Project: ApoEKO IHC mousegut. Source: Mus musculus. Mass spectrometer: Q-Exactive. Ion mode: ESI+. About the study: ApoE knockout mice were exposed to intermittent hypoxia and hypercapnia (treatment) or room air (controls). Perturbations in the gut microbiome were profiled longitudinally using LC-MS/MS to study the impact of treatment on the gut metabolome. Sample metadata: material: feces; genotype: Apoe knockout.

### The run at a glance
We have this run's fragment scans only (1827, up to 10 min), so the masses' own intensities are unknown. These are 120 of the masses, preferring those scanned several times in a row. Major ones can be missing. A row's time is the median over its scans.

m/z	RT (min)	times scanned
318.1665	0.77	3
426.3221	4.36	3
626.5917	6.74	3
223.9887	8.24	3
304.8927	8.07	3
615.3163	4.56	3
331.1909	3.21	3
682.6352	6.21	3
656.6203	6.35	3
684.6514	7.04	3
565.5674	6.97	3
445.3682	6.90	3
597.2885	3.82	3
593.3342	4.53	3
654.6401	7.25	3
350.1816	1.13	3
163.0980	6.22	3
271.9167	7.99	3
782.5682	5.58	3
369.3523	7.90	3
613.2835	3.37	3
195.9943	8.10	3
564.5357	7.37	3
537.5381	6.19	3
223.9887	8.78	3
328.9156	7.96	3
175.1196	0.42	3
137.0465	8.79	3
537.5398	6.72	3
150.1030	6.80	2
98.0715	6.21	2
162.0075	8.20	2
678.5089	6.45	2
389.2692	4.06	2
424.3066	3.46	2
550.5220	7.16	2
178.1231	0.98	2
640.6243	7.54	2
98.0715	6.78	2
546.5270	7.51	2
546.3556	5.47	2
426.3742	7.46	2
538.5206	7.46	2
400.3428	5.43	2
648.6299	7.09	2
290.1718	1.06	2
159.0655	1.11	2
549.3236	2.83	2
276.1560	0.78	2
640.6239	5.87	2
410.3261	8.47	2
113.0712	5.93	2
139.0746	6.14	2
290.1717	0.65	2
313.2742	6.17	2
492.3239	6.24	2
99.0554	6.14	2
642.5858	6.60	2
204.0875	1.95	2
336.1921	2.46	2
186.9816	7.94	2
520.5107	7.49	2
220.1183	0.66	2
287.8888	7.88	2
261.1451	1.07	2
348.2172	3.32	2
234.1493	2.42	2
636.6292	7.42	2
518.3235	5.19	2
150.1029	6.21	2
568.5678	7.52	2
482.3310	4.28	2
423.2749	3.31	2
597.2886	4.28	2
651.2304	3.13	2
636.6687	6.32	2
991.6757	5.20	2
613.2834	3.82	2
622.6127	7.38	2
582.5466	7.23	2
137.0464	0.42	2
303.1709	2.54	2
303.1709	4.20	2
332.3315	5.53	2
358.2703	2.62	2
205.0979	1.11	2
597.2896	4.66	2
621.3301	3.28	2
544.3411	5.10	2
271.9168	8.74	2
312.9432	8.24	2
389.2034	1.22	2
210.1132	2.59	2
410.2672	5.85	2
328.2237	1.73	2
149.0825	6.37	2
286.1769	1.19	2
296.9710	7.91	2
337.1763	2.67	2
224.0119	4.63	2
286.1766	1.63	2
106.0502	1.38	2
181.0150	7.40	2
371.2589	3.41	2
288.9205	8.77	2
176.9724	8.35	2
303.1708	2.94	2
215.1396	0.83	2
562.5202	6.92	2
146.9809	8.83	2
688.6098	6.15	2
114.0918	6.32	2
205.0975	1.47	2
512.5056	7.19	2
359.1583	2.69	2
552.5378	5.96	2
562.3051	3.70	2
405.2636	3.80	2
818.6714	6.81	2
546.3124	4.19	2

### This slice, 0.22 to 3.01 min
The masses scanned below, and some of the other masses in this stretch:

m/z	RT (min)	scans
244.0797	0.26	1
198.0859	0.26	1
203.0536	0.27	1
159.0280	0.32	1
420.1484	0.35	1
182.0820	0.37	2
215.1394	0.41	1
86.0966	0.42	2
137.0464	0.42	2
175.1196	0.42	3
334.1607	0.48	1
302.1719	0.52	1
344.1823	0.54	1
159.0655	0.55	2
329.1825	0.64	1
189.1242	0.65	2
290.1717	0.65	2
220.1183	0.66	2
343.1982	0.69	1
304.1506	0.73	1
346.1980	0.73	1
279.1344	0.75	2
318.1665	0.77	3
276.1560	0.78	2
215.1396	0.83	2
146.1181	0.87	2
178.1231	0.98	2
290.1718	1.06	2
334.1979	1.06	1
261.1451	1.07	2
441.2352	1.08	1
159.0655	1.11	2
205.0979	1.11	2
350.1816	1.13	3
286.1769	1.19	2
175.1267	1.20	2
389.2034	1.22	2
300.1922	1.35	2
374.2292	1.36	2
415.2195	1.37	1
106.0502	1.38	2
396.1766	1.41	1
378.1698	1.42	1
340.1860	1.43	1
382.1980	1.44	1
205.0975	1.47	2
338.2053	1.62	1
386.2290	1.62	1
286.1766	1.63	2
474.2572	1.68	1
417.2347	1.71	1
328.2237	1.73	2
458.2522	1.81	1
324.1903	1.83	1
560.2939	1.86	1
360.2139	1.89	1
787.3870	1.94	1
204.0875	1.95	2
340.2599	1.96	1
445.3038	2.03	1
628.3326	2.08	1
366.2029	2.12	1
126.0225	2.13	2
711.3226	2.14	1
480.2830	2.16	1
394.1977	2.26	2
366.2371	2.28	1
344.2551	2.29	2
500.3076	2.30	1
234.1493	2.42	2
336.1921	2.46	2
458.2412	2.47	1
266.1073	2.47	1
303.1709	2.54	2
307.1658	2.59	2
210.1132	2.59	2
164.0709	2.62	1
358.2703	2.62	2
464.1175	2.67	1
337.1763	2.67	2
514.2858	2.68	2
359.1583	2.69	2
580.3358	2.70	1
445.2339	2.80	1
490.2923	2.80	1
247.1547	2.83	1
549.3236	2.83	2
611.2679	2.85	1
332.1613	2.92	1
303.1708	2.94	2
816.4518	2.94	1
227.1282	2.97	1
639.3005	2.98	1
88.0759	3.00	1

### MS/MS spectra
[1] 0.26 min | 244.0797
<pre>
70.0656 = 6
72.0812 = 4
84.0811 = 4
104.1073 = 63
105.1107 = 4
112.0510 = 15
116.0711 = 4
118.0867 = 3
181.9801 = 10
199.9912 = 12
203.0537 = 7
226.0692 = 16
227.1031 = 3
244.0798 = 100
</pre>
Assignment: C8H15NNaO6+; most likely C8H15NO6 as [M+Na]+. No structure assigned. Likely class: Organooxygen compounds.
Ranked candidates for C8H15NO6 [M+Na]+: N-Acetyl-D-Mannosamine, CC(=O)NC(C=O)C(O)C(O)C(O)CO (0.26); N-acetylglucosamine, CC(=O)NC1C(O)OC(CO)C(O)C1O (0.22); none of these (0.52)
Annotated peaks: 244.0798 C8H15NNaO6+ (precursor); 226.0692 C8H13NNaO5+; 203.0537 C6H12NaO6+; 118.0867 C5H12NO2+; 116.0711 C5H10NO2+; 104.1073 C5H14NO+; 84.0811 C5H10N+; 72.0812 C4H10N+; 70.0656 C4H8N+

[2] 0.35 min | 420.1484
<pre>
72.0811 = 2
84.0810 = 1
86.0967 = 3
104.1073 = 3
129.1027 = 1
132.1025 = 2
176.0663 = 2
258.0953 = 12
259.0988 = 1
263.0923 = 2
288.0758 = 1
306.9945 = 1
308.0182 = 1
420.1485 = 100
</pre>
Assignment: C15H27NNaO11+; most likely C15H27NO11 as [M+Na]+. No structure assigned. Likely class: Organooxygen compounds.
Ranked candidates for C15H27NO11 [M+Na]+: COC1OC(CO)C(O)C(OC2OC(CO)C(O)C(O)C2O)C1NC(C)=O (0.14); beta-Galp-(1->4)-GlcpNAc-OMe, COC1OC(CO)C(OC2OC(CO)C(O)C(O)C2O)C(O)C1NC(C)=O (0.04); none of these (0.82)
Annotated peaks: 420.1485 C15H27NNaO11+ (precursor); 263.0923 C14H15O5+; 258.0953 C9H17NNaO6+; 132.1025 C6H14NO2+; 104.1073 C5H14NO+; 86.0967 C5H12N+; 84.0810 C5H10N+; 72.0811 C4H10N+

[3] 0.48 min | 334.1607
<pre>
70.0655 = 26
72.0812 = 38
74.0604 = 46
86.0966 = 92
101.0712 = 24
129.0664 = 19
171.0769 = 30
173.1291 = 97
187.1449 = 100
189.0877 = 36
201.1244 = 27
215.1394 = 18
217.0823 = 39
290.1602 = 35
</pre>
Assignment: C13H24N3O7+; most likely C13H23N3O7 as [M+H]+. No structure assigned.
Annotated peaks: 217.0823 C8H13N2O5+; 215.1394 C10H19N2O3+; 201.1244 C9H17N2O3+; 189.0877 C7H13N2O4+; 187.1449 C9H19N2O2+; 173.1291 C8H17N2O2+; 171.0769 C7H11N2O3+; 129.0664 C5H9N2O2+; 101.0712 C4H9N2O+; 86.0966 C5H12N+; 74.0604 C3H8NO+; 72.0812 C4H10N+; 70.0655 C4H8N+

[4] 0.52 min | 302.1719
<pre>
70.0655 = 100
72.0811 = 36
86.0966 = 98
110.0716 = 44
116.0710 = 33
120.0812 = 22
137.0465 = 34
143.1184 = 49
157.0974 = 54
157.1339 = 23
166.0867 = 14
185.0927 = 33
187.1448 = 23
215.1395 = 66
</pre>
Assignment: C13H24N3O5+; most likely C13H23N3O5 as [M+H]+. No structure assigned.
Ranked candidates for C13H23N3O5 [M+H]+: Ser-Pro-Val, CC(C)C(NC(=O)C1CCCN1C(=O)C(N)CO)C(=O)O (0.15); Ser-Val-Pro, CC(C)C(NC(=O)C(N)CO)C(=O)N1CCCC1C(=O)O (0.10); Pro-Ser-Val, CC(C)C(NC(=O)C(CO)NC(=O)C1CCCN1)C(=O)O (0.07); none of these (0.68)
Annotated peaks: 215.1395 C10H19N2O3+; 187.1448 C9H19N2O2+; 185.0927 C8H13N2O3+; 166.0867 C9H12NO2+; 157.1339 C8H17N2O+; 157.0974 C7H13N2O2+; 143.1184 C7H15N2O+; 120.0812 C8H10N+; 116.0710 C5H10NO2+; 110.0716 C5H8N3+; 86.0966 C5H12N+; 72.0811 C4H10N+; 70.0655 C4H8N+

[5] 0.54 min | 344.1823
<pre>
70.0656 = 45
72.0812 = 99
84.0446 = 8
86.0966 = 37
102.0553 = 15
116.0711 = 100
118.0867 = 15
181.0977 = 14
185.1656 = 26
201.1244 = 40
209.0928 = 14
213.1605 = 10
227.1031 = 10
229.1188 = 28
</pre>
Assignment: C15H26N3O6+; most likely C15H25N3O6 as [M+H]+. No structure assigned.
Ranked candidates for C15H25N3O6 [M+H]+: Val-Glu-Pro, CC(C)C(N)C(=O)NC(CCC(=O)O)C(=O)N1CCCC1C(=O)O (0.38); Glu-Val-Pro, CC(C)C(NC(=O)C(N)CCC(=O)O)C(=O)N1CCCC1C(=O)O (0.11); none of these (0.51)
Annotated peaks: 229.1188 C10H17N2O4+; 227.1031 C10H15N2O4+; 213.1605 C11H21N2O2+; 209.0928 C10H13N2O3+; 201.1244 C9H17N2O3+; 185.1656 C10H21N2O+; 181.0977 C9H13N2O2+; 118.0867 C5H12NO2+; 116.0711 C5H10NO2+; 102.0553 C4H8NO2+; 86.0966 C5H12N+; 84.0446 C4H6NO+; 72.0812 C4H10N+; 70.0656 C4H8N+

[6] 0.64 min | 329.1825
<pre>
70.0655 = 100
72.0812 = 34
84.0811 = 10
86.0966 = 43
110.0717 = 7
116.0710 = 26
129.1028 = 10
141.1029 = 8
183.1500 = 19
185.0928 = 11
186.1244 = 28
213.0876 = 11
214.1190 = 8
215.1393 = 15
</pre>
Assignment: C14H25N4O5+; most likely C14H24N4O5 as [M+H]+. No structure assigned.
Ranked candidates for C14H24N4O5 [M+H]+: Asn-Val-Pro, CC(C)C(NC(=O)C(N)CC(N)=O)C(=O)N1CCCC1C(=O)O (0.48); none of these (0.52)
Annotated peaks: 215.1393 C10H19N2O3+; 214.1190 C9H16N3O3+; 213.0876 C9H13N2O4+; 186.1244 C8H16N3O2+; 185.0928 C8H13N2O3+; 183.1500 C10H19N2O+; 141.1029 C7H13N2O+; 129.1028 C6H13N2O+; 116.0710 C5H10NO2+; 110.0717 C5H8N3+; 86.0966 C5H12N+; 84.0811 C5H10N+; 72.0812 C4H10N+; 70.0655 C4H8N+

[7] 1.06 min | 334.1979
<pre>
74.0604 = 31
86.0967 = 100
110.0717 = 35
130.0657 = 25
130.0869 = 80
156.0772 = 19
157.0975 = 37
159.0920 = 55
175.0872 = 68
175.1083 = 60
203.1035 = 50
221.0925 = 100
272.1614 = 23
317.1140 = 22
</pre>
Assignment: The ion is C14H28N3O6+.
Annotated peaks: 272.1614 C12H22N3O4+; 221.0925 C11H13N2O3+; 203.1035 C8H15N2O4+; 175.1083 C7H15N2O3+; 175.0872 C10H11N2O+; 159.0920 C10H11N2+; 157.0975 C7H13N2O2+; 156.0772 C6H10N3O2+; 130.0869 C6H12NO2+; 130.0657 C9H8N+; 110.0717 C5H8N3+; 86.0967 C5H12N+; 74.0604 C3H8NO+

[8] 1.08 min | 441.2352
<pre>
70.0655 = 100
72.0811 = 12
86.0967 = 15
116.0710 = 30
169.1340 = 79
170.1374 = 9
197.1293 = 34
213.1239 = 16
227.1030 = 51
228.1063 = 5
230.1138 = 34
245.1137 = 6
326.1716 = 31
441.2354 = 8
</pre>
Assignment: C20H33N4O7+; most likely C20H32N4O7 as [M+H]+. No structure assigned.
Ranked candidates for C20H32N4O7 [M+H]+: CC(C)C(NC(=O)C1CCCN1)C(=O)NC(CCC(=O)O)C(=O)N1CCCC1C(=O)O (in silico) (0.22); none of these (0.78)
Annotated peaks: 441.2354 C20H33N4O7+ (precursor); 326.1716 C15H24N3O5+; 245.1137 C10H17N2O5+; 230.1138 C9H16N3O4+; 227.1030 C10H15N2O4+; 213.1239 C10H17N2O3+; 197.1293 C10H17N2O2+; 169.1340 C9H17N2O+; 116.0710 C5H10NO2+; 86.0967 C5H12N+; 72.0811 C4H10N+; 70.0655 C4H8N+

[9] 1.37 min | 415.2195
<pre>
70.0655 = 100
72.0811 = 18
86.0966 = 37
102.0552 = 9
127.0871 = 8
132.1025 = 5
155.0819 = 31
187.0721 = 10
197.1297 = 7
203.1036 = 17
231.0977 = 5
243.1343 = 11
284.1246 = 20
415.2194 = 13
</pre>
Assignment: C18H31N4O7+; most likely C18H30N4O7 as [M+H]+. No structure assigned.
Ranked candidates for C18H30N4O7 [M+H]+: CCC(C)C(NC(=O)C(CCC(=O)O)NC(=O)CNC(=O)C1CCCN1)C(=O)O (in silico) (0.10); CC(C)CC(NC(=O)C(CCC(=O)O)NC(=O)CNC(=O)C1CCCN1)C(=O)O (in silico) (0.09); none of these (0.81)
Annotated peaks: 415.2194 C18H31N4O7+ (precursor); 284.1246 C12H18N3O5+; 243.1343 C11H19N2O4+; 231.0977 C9H15N2O5+; 203.1036 C8H15N2O4+; 197.1297 C10H17N2O2+; 187.0721 C7H11N2O4+; 155.0819 C7H11N2O2+; 132.1025 C6H14NO2+; 127.0871 C6H11N2O+; 102.0552 C4H8NO2+; 86.0966 C5H12N+; 72.0811 C4H10N+; 70.0655 C4H8N+

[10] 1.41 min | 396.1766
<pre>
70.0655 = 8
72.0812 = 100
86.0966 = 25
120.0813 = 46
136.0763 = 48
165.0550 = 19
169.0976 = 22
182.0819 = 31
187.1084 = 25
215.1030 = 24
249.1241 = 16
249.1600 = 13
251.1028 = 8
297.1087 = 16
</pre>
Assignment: C18H26N3O7+; most likely C18H25N3O7 as [M+H]+. No structure assigned.
Ranked candidates for C18H25N3O7 [M+H]+: Val-Asp-Tyr, CC(C)C(N)C(=O)NC(CC(=O)O)C(=O)NC(Cc1ccc(O)cc1)C(=O)O (0.49); none of these (0.51)
Annotated peaks: 297.1087 C13H17N2O6+; 251.1028 C12H15N2O4+; 249.1600 C14H21N2O2+; 249.1241 C13H17N2O3+; 215.1030 C9H15N2O4+; 187.1084 C8H15N2O3+; 182.0819 C9H12NO3+; 169.0976 C8H13N2O2+; 165.0550 C9H9O3+; 136.0763 C8H10NO+; 120.0813 C8H10N+; 86.0966 C5H12N+; 72.0812 C4H10N+; 70.0655 C4H8N+

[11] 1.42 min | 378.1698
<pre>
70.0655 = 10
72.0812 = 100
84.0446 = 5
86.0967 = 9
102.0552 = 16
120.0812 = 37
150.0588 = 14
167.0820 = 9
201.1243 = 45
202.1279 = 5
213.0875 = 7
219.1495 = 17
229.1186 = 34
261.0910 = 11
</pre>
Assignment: C15H28N3O6S+; most likely C15H27N3O6S as [M+H]+. No structure assigned.
Ranked candidates for C15H27N3O6S [M+H]+: Val-Glu-Met, CSCCC(NC(=O)C(CCC(=O)O)NC(=O)C(N)C(C)C)C(=O)O (0.50); none of these (0.50)
Annotated peaks: 261.0910 C10H17N2O4S+; 229.1186 C10H17N2O4+; 219.1495 C13H19N2O+; 213.0875 C9H13N2O4+; 201.1243 C9H17N2O3+; 167.0820 C8H11N2O2+; 150.0588 C5H12NO2S+; 120.0812 C8H10N+; 102.0552 C4H8NO2+; 86.0967 C5H12N+; 84.0446 C4H6NO+; 72.0812 C4H10N+; 70.0655 C4H8N+

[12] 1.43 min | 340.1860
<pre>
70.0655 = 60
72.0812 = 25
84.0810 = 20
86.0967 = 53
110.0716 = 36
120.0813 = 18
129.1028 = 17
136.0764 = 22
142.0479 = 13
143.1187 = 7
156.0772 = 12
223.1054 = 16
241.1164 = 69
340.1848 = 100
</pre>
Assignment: C14H27N3NaO5+; most likely C14H27N3O5 as [M+Na]+. No structure assigned.
Annotated peaks: 340.1848 C14H27N3NaO5+ (precursor); 241.1164 C9H18N2NaO4+; 223.1054 C9H16N2NaO3+; 156.0772 C6H10N3O2+; 143.1187 C7H15N2O+; 142.0479 C4H9NNaO3+; 136.0764 C8H10NO+; 129.1028 C6H13N2O+; 120.0813 C8H10N+; 110.0716 C5H8N3+; 86.0967 C5H12N+; 84.0810 C5H10N+; 72.0812 C4H10N+; 70.0655 C4H8N+

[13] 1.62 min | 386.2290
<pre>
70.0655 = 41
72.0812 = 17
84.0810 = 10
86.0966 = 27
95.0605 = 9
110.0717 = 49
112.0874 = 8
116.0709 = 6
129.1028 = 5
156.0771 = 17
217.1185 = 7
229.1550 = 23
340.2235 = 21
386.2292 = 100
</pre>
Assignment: Tentative composition C18H32N3O6+.
Annotated peaks: 386.2292 C18H32N3O6+ (precursor); 340.2235 C17H30N3O4+; 229.1550 C11H21N2O3+; 217.1185 C9H17N2O4+; 156.0771 C6H10N3O2+; 129.1028 C6H13N2O+; 116.0709 C5H10NO2+; 112.0874 C5H10N3+; 110.0717 C5H8N3+; 95.0605 C5H7N2+; 86.0966 C5H12N+; 84.0810 C5H10N+; 72.0812 C4H10N+; 70.0655 C4H8N+

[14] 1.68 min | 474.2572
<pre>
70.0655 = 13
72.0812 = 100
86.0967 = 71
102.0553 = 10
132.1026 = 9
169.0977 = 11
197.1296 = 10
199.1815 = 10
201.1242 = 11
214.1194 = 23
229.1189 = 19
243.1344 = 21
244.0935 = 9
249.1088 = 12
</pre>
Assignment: C20H36N5O8+; most likely C20H35N5O8 as [M+H]+. No structure assigned.
Annotated peaks: 249.1088 C9H17N2O6+; 244.0935 C9H14N3O5+; 243.1344 C11H19N2O4+; 229.1189 C10H17N2O4+; 214.1194 C9H16N3O3+; 201.1242 C9H17N2O3+; 199.1815 C11H23N2O+; 197.1296 C10H17N2O2+; 169.0977 C8H13N2O2+; 132.1026 C6H14NO2+; 102.0553 C4H8NO2+; 86.0967 C5H12N+; 72.0812 C4H10N+; 70.0655 C4H8N+

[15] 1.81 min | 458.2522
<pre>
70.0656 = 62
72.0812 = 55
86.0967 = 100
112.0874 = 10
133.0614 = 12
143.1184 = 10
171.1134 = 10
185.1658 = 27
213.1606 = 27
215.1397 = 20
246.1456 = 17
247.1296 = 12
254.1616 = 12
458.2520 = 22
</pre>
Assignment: Low-mass fragments fit 171.1134 C8H15N2O2+, 143.1184 C7H15N2O+, 112.0874 C5H10N3+, 86.0967 C5H12N+, 72.0812 C4H10N+, 70.0656 C4H8N+. Often a marker: 86.0967 (leucine or isoleucine immonium), 70.0656 (proline immonium); isomers are possible. Formula: undetermined. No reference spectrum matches.

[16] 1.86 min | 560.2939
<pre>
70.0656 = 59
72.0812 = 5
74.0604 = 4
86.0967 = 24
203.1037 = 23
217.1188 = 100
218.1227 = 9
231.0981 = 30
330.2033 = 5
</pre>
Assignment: C24H42N5O10+; most likely C24H41N5O10 as [M+H]+. No structure assigned. Likely class: Polypeptides.
Ranked candidates for C24H41N5O10 [M+H]+: CCC(C)C(NC(=O)C(CCC(=O)O)NC(=O)C(N)C(C)O)C(=O)N1CCCC1C(=O)NC(C(=O)O)C(C)O (in silico) (0.20); none of these (0.80)
Annotated peaks: 330.2033 C15H28N3O5+; 231.0981 C9H15N2O5+; 217.1188 C9H17N2O4+; 203.1037 C8H15N2O4+; 86.0967 C5H12N+; 74.0604 C3H8NO+; 72.0812 C4H10N+; 70.0656 C4H8N+

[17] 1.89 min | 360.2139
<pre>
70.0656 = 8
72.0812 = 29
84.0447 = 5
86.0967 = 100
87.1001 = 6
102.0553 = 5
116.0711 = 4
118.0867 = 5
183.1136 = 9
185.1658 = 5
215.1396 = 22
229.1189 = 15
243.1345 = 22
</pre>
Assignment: C16H30N3O6+; most likely C16H29N3O6 as [M+H]+. No structure assigned.
Ranked candidates for C16H29N3O6 [M+H]+: Ile-Glu-Val, CCC(C)C(N)C(=O)NC(CCC(=O)O)C(=O)NC(C(=O)O)C(C)C (0.43); Leu-Glu-Val, CC(C)CC(N)C(=O)NC(CCC(=O)O)C(=O)NC(C(=O)O)C(C)C (0.09); none of these (0.48)
Annotated peaks: 243.1345 C11H19N2O4+; 229.1189 C10H17N2O4+; 215.1396 C10H19N2O3+; 185.1658 C10H21N2O+; 183.1136 C9H15N2O2+; 118.0867 C5H12NO2+; 116.0711 C5H10NO2+; 102.0553 C4H8NO2+; 86.0967 C5H12N+; 84.0447 C4H6NO+; 72.0812 C4H10N+; 70.0656 C4H8N+

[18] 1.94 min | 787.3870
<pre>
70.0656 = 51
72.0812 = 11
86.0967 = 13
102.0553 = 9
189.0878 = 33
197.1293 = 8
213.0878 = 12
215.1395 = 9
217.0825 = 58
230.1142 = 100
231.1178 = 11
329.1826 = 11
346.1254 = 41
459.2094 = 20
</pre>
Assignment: C33H55N8O14+; most likely C33H54N8O14 as [M+H]+. No structure assigned.
Ranked candidates for C33H54N8O14 [M+H]+: CCC(C)C(NC(=O)C(CCC(=O)O)NC(=O)C(CCC(=O)O)NC(=O)C(N)CO)C(=O)NC(C(=O)N1CCCC1C(=O)NC(CC(N)=O)C(=O)O)C(C)C (in silico) (0.11); none of these (0.89)
Annotated peaks: 230.1142 C9H16N3O4+; 217.0825 C8H13N2O5+; 215.1395 C10H19N2O3+; 213.0878 C9H13N2O4+; 197.1293 C10H17N2O2+; 189.0878 C7H13N2O4+; 102.0553 C4H8NO2+; 86.0967 C5H12N+; 72.0812 C4H10N+; 70.0656 C4H8N+

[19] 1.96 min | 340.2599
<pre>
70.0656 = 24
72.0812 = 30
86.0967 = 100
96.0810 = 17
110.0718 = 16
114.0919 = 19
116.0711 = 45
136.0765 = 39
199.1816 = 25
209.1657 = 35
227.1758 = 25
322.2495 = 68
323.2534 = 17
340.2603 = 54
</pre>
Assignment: Tentative composition C18H34N3O3+.
Ranked candidates for C18H33N3O3 [M+H]+: O=C1CCCCCNC(=O)CCCCCNC(=O)CCCCCN1 (0.38); none of these (0.62)
Annotated peaks: 340.2603 C18H34N3O3+ (precursor); 322.2495 C18H32N3O2+; 227.1758 C12H23N2O2+; 209.1657 C12H21N2O+; 199.1816 C11H23N2O+; 136.0765 C8H10NO+; 116.0711 C5H10NO2+; 114.0919 C6H12NO+; 110.0718 C5H8N3+; 96.0810 C6H10N+; 86.0967 C5H12N+; 72.0812 C4H10N+; 70.0656 C4H8N+

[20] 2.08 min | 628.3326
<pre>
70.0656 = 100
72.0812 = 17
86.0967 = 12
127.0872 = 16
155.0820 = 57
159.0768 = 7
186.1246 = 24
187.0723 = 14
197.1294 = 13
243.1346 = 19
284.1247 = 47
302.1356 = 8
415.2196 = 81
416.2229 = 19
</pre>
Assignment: C27H46N7O10+; most likely C27H45N7O10 as [M+H]+. No structure assigned.
Annotated peaks: 415.2196 C18H31N4O7+; 284.1247 C12H18N3O5+; 243.1346 C11H19N2O4+; 197.1294 C10H17N2O2+; 186.1246 C8H16N3O2+; 159.0768 C6H11N2O3+; 155.0820 C7H11N2O2+; 127.0872 C6H11N2O+; 86.0967 C5H12N+; 72.0812 C4H10N+; 70.0656 C4H8N+

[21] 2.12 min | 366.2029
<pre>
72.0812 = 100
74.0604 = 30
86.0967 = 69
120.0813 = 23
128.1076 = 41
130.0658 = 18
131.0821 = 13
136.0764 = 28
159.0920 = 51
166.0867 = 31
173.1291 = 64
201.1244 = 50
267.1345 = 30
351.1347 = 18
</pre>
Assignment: C18H28N3O5+; most likely C18H27N3O5 as [M+H]+. No structure assigned.
Ranked candidates for C18H27N3O5 [M+H]+: Val-Thr-Phe, CC(C)C(N)C(=O)NC(C(=O)NC(Cc1ccccc1)C(=O)O)C(C)O (0.48); Thr-Val-Phe, CC(C)C(NC(=O)C(N)C(C)O)C(=O)NC(Cc1ccccc1)C(=O)O (0.04); none of these (0.48)
Annotated peaks: 267.1345 C13H19N2O4+; 201.1244 C9H17N2O3+; 173.1291 C8H17N2O2+; 166.0867 C9H12NO2+; 159.0920 C10H11N2+; 136.0764 C8H10NO+; 131.0821 C5H11N2O2+; 130.0658 C9H8N+; 128.1076 C7H14NO+; 120.0813 C8H10N+; 86.0967 C5H12N+; 74.0604 C3H8NO+; 72.0812 C4H10N+

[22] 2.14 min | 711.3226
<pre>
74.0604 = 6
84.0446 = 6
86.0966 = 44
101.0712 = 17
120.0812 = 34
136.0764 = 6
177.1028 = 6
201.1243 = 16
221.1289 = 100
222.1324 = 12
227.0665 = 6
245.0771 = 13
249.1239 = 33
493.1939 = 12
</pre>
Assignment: C31H47N6O13+; most likely C31H46N6O13 as [M+H]+. No structure assigned.
Annotated peaks: 249.1239 C13H17N2O3+; 245.0771 C9H13N2O6+; 227.0665 C9H11N2O5+; 221.1289 C12H17N2O2+; 201.1243 C9H17N2O3+; 177.1028 C10H13N2O+; 136.0764 C8H10NO+; 120.0812 C8H10N+; 101.0712 C4H9N2O+; 86.0966 C5H12N+; 84.0446 C4H6NO+; 74.0604 C3H8NO+

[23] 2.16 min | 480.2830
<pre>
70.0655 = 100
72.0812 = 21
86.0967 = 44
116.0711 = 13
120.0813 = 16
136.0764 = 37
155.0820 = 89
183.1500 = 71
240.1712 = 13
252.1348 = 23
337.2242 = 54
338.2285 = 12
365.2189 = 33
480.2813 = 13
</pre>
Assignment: C23H38N5O6+; most likely C23H37N5O6 as [M+H]+. No structure assigned.
Ranked candidates for C23H37N5O6 [M+H]+: CCC(C)C(NC(=O)C1CCCN1C(=O)CNC(=O)C1CCCN1)C(=O)N1CCCC1C(=O)O (0.45); CC(C)CC(NC(=O)C1CCCN1C(=O)CNC(=O)C1CCCN1)C(=O)N1CCCC1C(=O)O (in silico) (0.05); none of these (0.50)
Annotated peaks: 480.2813 C23H38N5O6+ (precursor); 365.2189 C18H29N4O4+; 337.2242 C17H29N4O3+; 252.1348 C12H18N3O3+; 240.1712 C12H22N3O2+; 183.1500 C10H19N2O+; 155.0820 C7H11N2O2+; 136.0764 C8H10NO+; 120.0813 C8H10N+; 116.0711 C5H10NO2+; 86.0967 C5H12N+; 72.0812 C4H10N+; 70.0655 C4H8N+

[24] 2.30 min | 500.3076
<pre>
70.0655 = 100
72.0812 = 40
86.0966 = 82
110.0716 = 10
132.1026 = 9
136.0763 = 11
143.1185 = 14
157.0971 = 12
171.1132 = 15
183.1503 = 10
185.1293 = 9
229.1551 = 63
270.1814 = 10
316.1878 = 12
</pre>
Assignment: C23H42N5O7+; most likely C23H41N5O7 as [M+H]+. No structure assigned. Likely class: Polypeptides.
Annotated peaks: 316.1878 C14H26N3O5+; 270.1814 C13H24N3O3+; 229.1551 C11H21N2O3+; 185.1293 C9H17N2O2+; 183.1503 C10H19N2O+; 171.1132 C8H15N2O2+; 157.0971 C7H13N2O2+; 143.1185 C7H15N2O+; 136.0763 C8H10NO+; 132.1026 C6H14NO2+; 110.0716 C5H8N3+; 86.0966 C5H12N+; 72.0812 C4H10N+; 70.0655 C4H8N+

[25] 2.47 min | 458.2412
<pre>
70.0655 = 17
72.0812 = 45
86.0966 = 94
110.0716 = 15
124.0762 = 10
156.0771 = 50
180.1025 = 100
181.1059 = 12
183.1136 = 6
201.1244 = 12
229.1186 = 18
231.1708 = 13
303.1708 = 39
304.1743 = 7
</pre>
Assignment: Low-mass fragments fit 156.0771 C6H10N3O2+, 124.0762 C7H10NO+, 110.0716 C5H8N3+, 86.0966 C5H12N+, 72.0812 C4H10N+, 70.0655 C4H8N+. Often a marker: 110.0716 (histidine immonium), 86.0966 (leucine or isoleucine immonium), 70.0655 (proline immonium); isomers are possible. Tentative formulas, best first: C23H32N5O5+ 0.21. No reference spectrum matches.

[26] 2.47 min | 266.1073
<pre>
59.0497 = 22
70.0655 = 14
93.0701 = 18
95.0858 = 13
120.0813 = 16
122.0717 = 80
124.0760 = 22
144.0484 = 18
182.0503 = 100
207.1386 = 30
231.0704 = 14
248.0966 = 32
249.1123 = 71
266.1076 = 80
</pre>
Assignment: Tentatively CSc1nc(NCC=C(C)CO)c2[nH]cnc2n1 (C11H15N5OS, [M+H]+).
Ranked candidates for C11H15N5OS [M+H]+: CSc1nc(NCC=C(C)CO)c2[nH]cnc2n1 (0.67); none of these (0.33)
Annotated peaks: 266.1076 C11H16N5OS+ (precursor); 248.0966 C11H14N5S+; 231.0704 C11H11N4S+; 182.0503 C6H8N5S+; 144.0484 C6H10NOS+; 122.0717 C6H8N3+; 120.0813 C8H10N+; 95.0858 C7H11+; 93.0701 C7H9+; 70.0655 C4H8N+; 59.0497 C3H7O+

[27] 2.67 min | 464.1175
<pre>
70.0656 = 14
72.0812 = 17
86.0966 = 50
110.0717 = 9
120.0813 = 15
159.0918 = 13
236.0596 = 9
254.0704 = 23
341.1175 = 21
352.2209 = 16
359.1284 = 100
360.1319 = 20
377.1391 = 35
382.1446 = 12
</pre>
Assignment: Low-mass fragments fit 159.0918 C10H11N2+, 120.0813 C8H10N+, 110.0717 C5H8N3+, 86.0966 C5H12N+, 72.0812 C4H10N+, 70.0656 C4H8N+. Often a marker: 120.0813 (phenylalanine immonium), 86.0966 (leucine or isoleucine immonium); isomers are possible. Formula: undetermined. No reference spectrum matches.

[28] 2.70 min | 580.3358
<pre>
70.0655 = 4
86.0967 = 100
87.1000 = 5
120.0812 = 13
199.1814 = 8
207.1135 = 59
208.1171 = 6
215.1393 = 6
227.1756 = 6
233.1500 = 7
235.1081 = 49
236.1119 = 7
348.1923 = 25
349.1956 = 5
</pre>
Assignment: C28H46N5O8+; most likely C28H45N5O8 as [M+H]+. No structure assigned.
Annotated peaks: 348.1923 C18H26N3O4+; 235.1081 C12H15N2O3+; 233.1500 C10H21N2O4+; 227.1756 C12H23N2O2+; 215.1393 C10H19N2O3+; 207.1135 C11H15N2O2+; 199.1814 C11H23N2O+; 120.0812 C8H10N+; 86.0967 C5H12N+; 70.0655 C4H8N+

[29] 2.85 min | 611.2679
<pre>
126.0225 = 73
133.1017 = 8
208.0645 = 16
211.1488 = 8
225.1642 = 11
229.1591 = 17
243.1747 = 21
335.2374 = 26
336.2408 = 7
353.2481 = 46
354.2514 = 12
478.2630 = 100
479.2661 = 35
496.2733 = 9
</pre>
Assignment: C26H47N2O10S2+; most likely C26H43NO10S2 as [M+NH4]+. No structure assigned.
Ranked candidates for C26H43NO10S2 [M+NH4]+: Taurocholenate sulfate, CC(C=CC(=O)NCCS(=O)(=O)O)C1CCC2C3C(O)CC4CC(OS(=O)(=O)O)CCC4(C)C3CC(O)C12C (0.10); CC(CCC(=O)NCCS(=O)(=O)O)C1CCC2C3C(OS(=O)(=O)O)CC4CC(=O)CCC4(C)C3CC(O)C12C (in silico) (0.07); CC(CCC(=O)NCCS(=O)(=O)O)C1CCC2C3C(O)CC4CC(=O)CCC4(C)C3CC(OS(=O)(=O)O)C12C (in silico) (0.04); none of these (0.79)
Annotated peaks: 243.1747 C17H23O+; 229.1591 C16H21O+; 225.1642 C17H21+; 211.1488 C16H19+; 208.0645 C7H14NO4S+; 133.1017 C10H13+; 126.0225 C2H8NO3S+

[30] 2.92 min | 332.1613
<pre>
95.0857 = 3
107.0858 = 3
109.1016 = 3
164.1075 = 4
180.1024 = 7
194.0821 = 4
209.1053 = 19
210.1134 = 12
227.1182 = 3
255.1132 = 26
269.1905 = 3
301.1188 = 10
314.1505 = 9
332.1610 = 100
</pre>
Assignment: C17H22N3O4+; most likely C17H21N3O4 as [M+H]+. No structure assigned.
Ranked candidates for C17H18N2O4 [M+NH4]+: DMCM, CCc1c(C(=O)OC)ncc2[nH]c3cc(OC)c(OC)cc3c12 (0.18); none of these (0.82)
Annotated peaks: 332.1610 C17H22N3O4+ (precursor); 314.1505 C17H20N3O3+; 301.1188 C16H17N2O4+; 255.1132 C15H15N2O2+; 227.1182 C14H15N2O+; 210.1134 C11H16NO3+; 209.1053 C11H15NO3+•; 194.0821 C10H12NO3+; 180.1024 C10H14NO2+; 164.1075 C10H14NO+; 109.1016 C8H13+; 107.0858 C8H11+; 95.0857 C7H11+

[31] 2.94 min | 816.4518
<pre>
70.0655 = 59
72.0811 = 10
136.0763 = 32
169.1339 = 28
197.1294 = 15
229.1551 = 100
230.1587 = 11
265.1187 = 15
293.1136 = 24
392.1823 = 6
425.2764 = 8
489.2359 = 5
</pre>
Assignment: C40H62N7O11+; most likely C40H61N7O11 as [M+H]+. No structure assigned. Likely class: Carboxylic acids and derivatives.
Annotated peaks: 392.1823 C19H26N3O6+; 293.1136 C14H17N2O5+; 265.1187 C13H17N2O4+; 229.1551 C11H21N2O3+; 197.1294 C10H17N2O2+; 169.1339 C9H17N2O+; 136.0763 C8H10NO+; 72.0811 C4H10N+; 70.0655 C4H8N+

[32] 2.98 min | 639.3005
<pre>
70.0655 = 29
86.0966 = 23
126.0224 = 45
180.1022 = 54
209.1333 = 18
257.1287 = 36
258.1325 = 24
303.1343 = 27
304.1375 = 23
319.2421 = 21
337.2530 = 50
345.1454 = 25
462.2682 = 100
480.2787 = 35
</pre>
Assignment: Tentative composition C28H51N2O10S2+.
Ranked candidates for C28H50N2O10S2 [M+H]+: CC(CCC(=O)NCCS(=O)(=O)O)C1CCC2C3C(O)CC4CC(OS(=O)(=O)OCCN)CCC4(C)C3CC(O)C12C (in silico) (0.10); none of these (0.90)
Annotated peaks: 480.2787 C26H42NO5S+; 462.2682 C26H40NO4S+; 304.1375 C17H22NO2S+; 303.1343 C16H19N2O4+; 258.1325 C16H20NS+; 257.1287 C15H17N2O2+; 180.1022 C10H14NO2+; 126.0224 C2H8NO3S+; 86.0966 C5H12N+; 70.0655 C4H8N+

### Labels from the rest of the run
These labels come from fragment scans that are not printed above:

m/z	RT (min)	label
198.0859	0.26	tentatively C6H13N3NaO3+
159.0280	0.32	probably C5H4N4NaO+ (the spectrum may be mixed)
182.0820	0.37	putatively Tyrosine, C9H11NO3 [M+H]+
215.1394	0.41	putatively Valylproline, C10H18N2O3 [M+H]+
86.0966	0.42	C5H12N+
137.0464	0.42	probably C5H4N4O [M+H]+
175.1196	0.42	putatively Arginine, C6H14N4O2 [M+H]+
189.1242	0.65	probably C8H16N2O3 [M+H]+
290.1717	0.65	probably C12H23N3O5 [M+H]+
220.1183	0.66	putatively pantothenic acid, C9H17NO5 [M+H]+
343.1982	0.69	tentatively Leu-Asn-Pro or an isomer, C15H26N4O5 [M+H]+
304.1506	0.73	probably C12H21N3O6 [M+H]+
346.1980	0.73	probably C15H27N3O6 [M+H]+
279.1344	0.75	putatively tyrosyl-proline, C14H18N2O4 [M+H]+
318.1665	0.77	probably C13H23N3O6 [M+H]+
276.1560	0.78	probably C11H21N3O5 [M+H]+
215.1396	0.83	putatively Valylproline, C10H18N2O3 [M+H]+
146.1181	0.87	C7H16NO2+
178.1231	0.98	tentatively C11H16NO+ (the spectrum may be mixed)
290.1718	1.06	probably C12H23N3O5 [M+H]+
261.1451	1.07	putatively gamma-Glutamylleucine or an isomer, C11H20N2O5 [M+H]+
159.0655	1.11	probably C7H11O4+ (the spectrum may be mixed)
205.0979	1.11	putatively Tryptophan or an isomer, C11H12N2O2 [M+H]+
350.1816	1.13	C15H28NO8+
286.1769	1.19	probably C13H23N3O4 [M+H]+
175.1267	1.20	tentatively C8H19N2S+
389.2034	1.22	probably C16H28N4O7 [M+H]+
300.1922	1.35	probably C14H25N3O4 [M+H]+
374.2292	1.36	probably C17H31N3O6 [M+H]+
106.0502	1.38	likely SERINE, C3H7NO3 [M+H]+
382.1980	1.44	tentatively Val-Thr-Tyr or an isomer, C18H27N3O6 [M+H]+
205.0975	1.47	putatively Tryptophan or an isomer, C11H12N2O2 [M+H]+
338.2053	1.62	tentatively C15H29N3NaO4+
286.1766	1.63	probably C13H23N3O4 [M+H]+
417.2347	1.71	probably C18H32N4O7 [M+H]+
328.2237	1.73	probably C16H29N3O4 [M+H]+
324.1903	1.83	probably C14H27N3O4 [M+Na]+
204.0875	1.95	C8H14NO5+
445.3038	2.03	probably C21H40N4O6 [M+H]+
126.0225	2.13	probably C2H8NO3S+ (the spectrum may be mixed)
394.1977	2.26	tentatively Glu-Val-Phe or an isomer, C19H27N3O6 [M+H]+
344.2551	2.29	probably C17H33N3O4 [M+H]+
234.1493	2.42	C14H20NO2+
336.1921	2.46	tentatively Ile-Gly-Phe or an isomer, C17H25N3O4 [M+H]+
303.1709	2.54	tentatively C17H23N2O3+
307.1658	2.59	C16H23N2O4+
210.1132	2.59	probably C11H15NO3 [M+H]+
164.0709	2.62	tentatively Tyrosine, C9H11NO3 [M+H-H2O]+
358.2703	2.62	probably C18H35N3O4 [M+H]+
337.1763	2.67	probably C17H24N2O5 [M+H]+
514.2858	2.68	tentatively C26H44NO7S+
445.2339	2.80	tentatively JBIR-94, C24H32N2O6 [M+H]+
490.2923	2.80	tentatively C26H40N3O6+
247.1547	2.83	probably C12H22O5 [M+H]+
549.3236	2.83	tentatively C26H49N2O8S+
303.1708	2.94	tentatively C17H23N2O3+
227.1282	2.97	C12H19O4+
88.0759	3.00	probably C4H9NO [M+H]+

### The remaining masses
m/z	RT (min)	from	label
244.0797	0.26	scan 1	probably C8H15NO6 [M+Na]+
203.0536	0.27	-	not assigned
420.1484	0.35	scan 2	probably C15H27NO11 [M+Na]+
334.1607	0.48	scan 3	probably C13H23N3O7 [M+H]+
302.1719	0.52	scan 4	probably C13H23N3O5 [M+H]+
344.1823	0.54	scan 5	probably C15H25N3O6 [M+H]+
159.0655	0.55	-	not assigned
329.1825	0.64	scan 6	probably C14H24N4O5 [M+H]+
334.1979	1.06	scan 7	C14H28N3O6+
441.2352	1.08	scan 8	probably C20H32N4O7 [M+H]+
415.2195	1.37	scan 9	probably C18H30N4O7 [M+H]+
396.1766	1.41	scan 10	probably C18H25N3O7 [M+H]+
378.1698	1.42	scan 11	probably C15H27N3O6S [M+H]+
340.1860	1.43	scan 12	probably C14H27N3O5 [M+Na]+
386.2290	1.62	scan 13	tentatively C18H32N3O6+
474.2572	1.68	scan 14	probably C20H35N5O8 [M+H]+
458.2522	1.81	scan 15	not assigned
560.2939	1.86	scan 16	probably C24H41N5O10 [M+H]+
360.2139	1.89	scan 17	probably C16H29N3O6 [M+H]+
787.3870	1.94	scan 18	probably C33H54N8O14 [M+H]+
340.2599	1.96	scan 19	tentatively C18H34N3O3+
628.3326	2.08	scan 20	probably C27H45N7O10 [M+H]+
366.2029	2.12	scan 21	probably C18H27N3O5 [M+H]+
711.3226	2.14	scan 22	probably C31H46N6O13 [M+H]+
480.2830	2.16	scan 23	probably C23H37N5O6 [M+H]+
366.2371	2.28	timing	probably [M+Na]+ of the molecule that gives 344.2551 (C17H33N3O4)
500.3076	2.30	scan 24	probably C23H41N5O7 [M+H]+
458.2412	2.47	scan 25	not assigned
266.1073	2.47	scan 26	tentatively CSc1nc(NCC=C(C)CO)c2[nH]cnc2n1, C11H15N5OS [M+H]+
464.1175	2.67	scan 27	not assigned
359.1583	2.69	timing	probably [M+Na]+ of the molecule that gives 337.1763 (C17H24N2O5)
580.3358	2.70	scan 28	probably C28H45N5O8 [M+H]+
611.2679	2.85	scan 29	probably C26H43NO10S2 [M+NH4]+
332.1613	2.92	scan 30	probably C17H21N3O4 [M+H]+
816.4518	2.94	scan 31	probably C40H61N7O11 [M+H]+
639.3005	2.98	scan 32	tentatively C28H51N2O10S2+

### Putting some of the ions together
- At 2.29 min, 2 masses probably come from one molecule, C17H33N3O4: 344.2551 [M+H]+ and 366.2371 [M+Na]+.
- At 2.67 min, 2 masses probably come from one molecule, C17H24N2O5: 337.1763 [M+H]+ and 359.1583 [M+Na]+.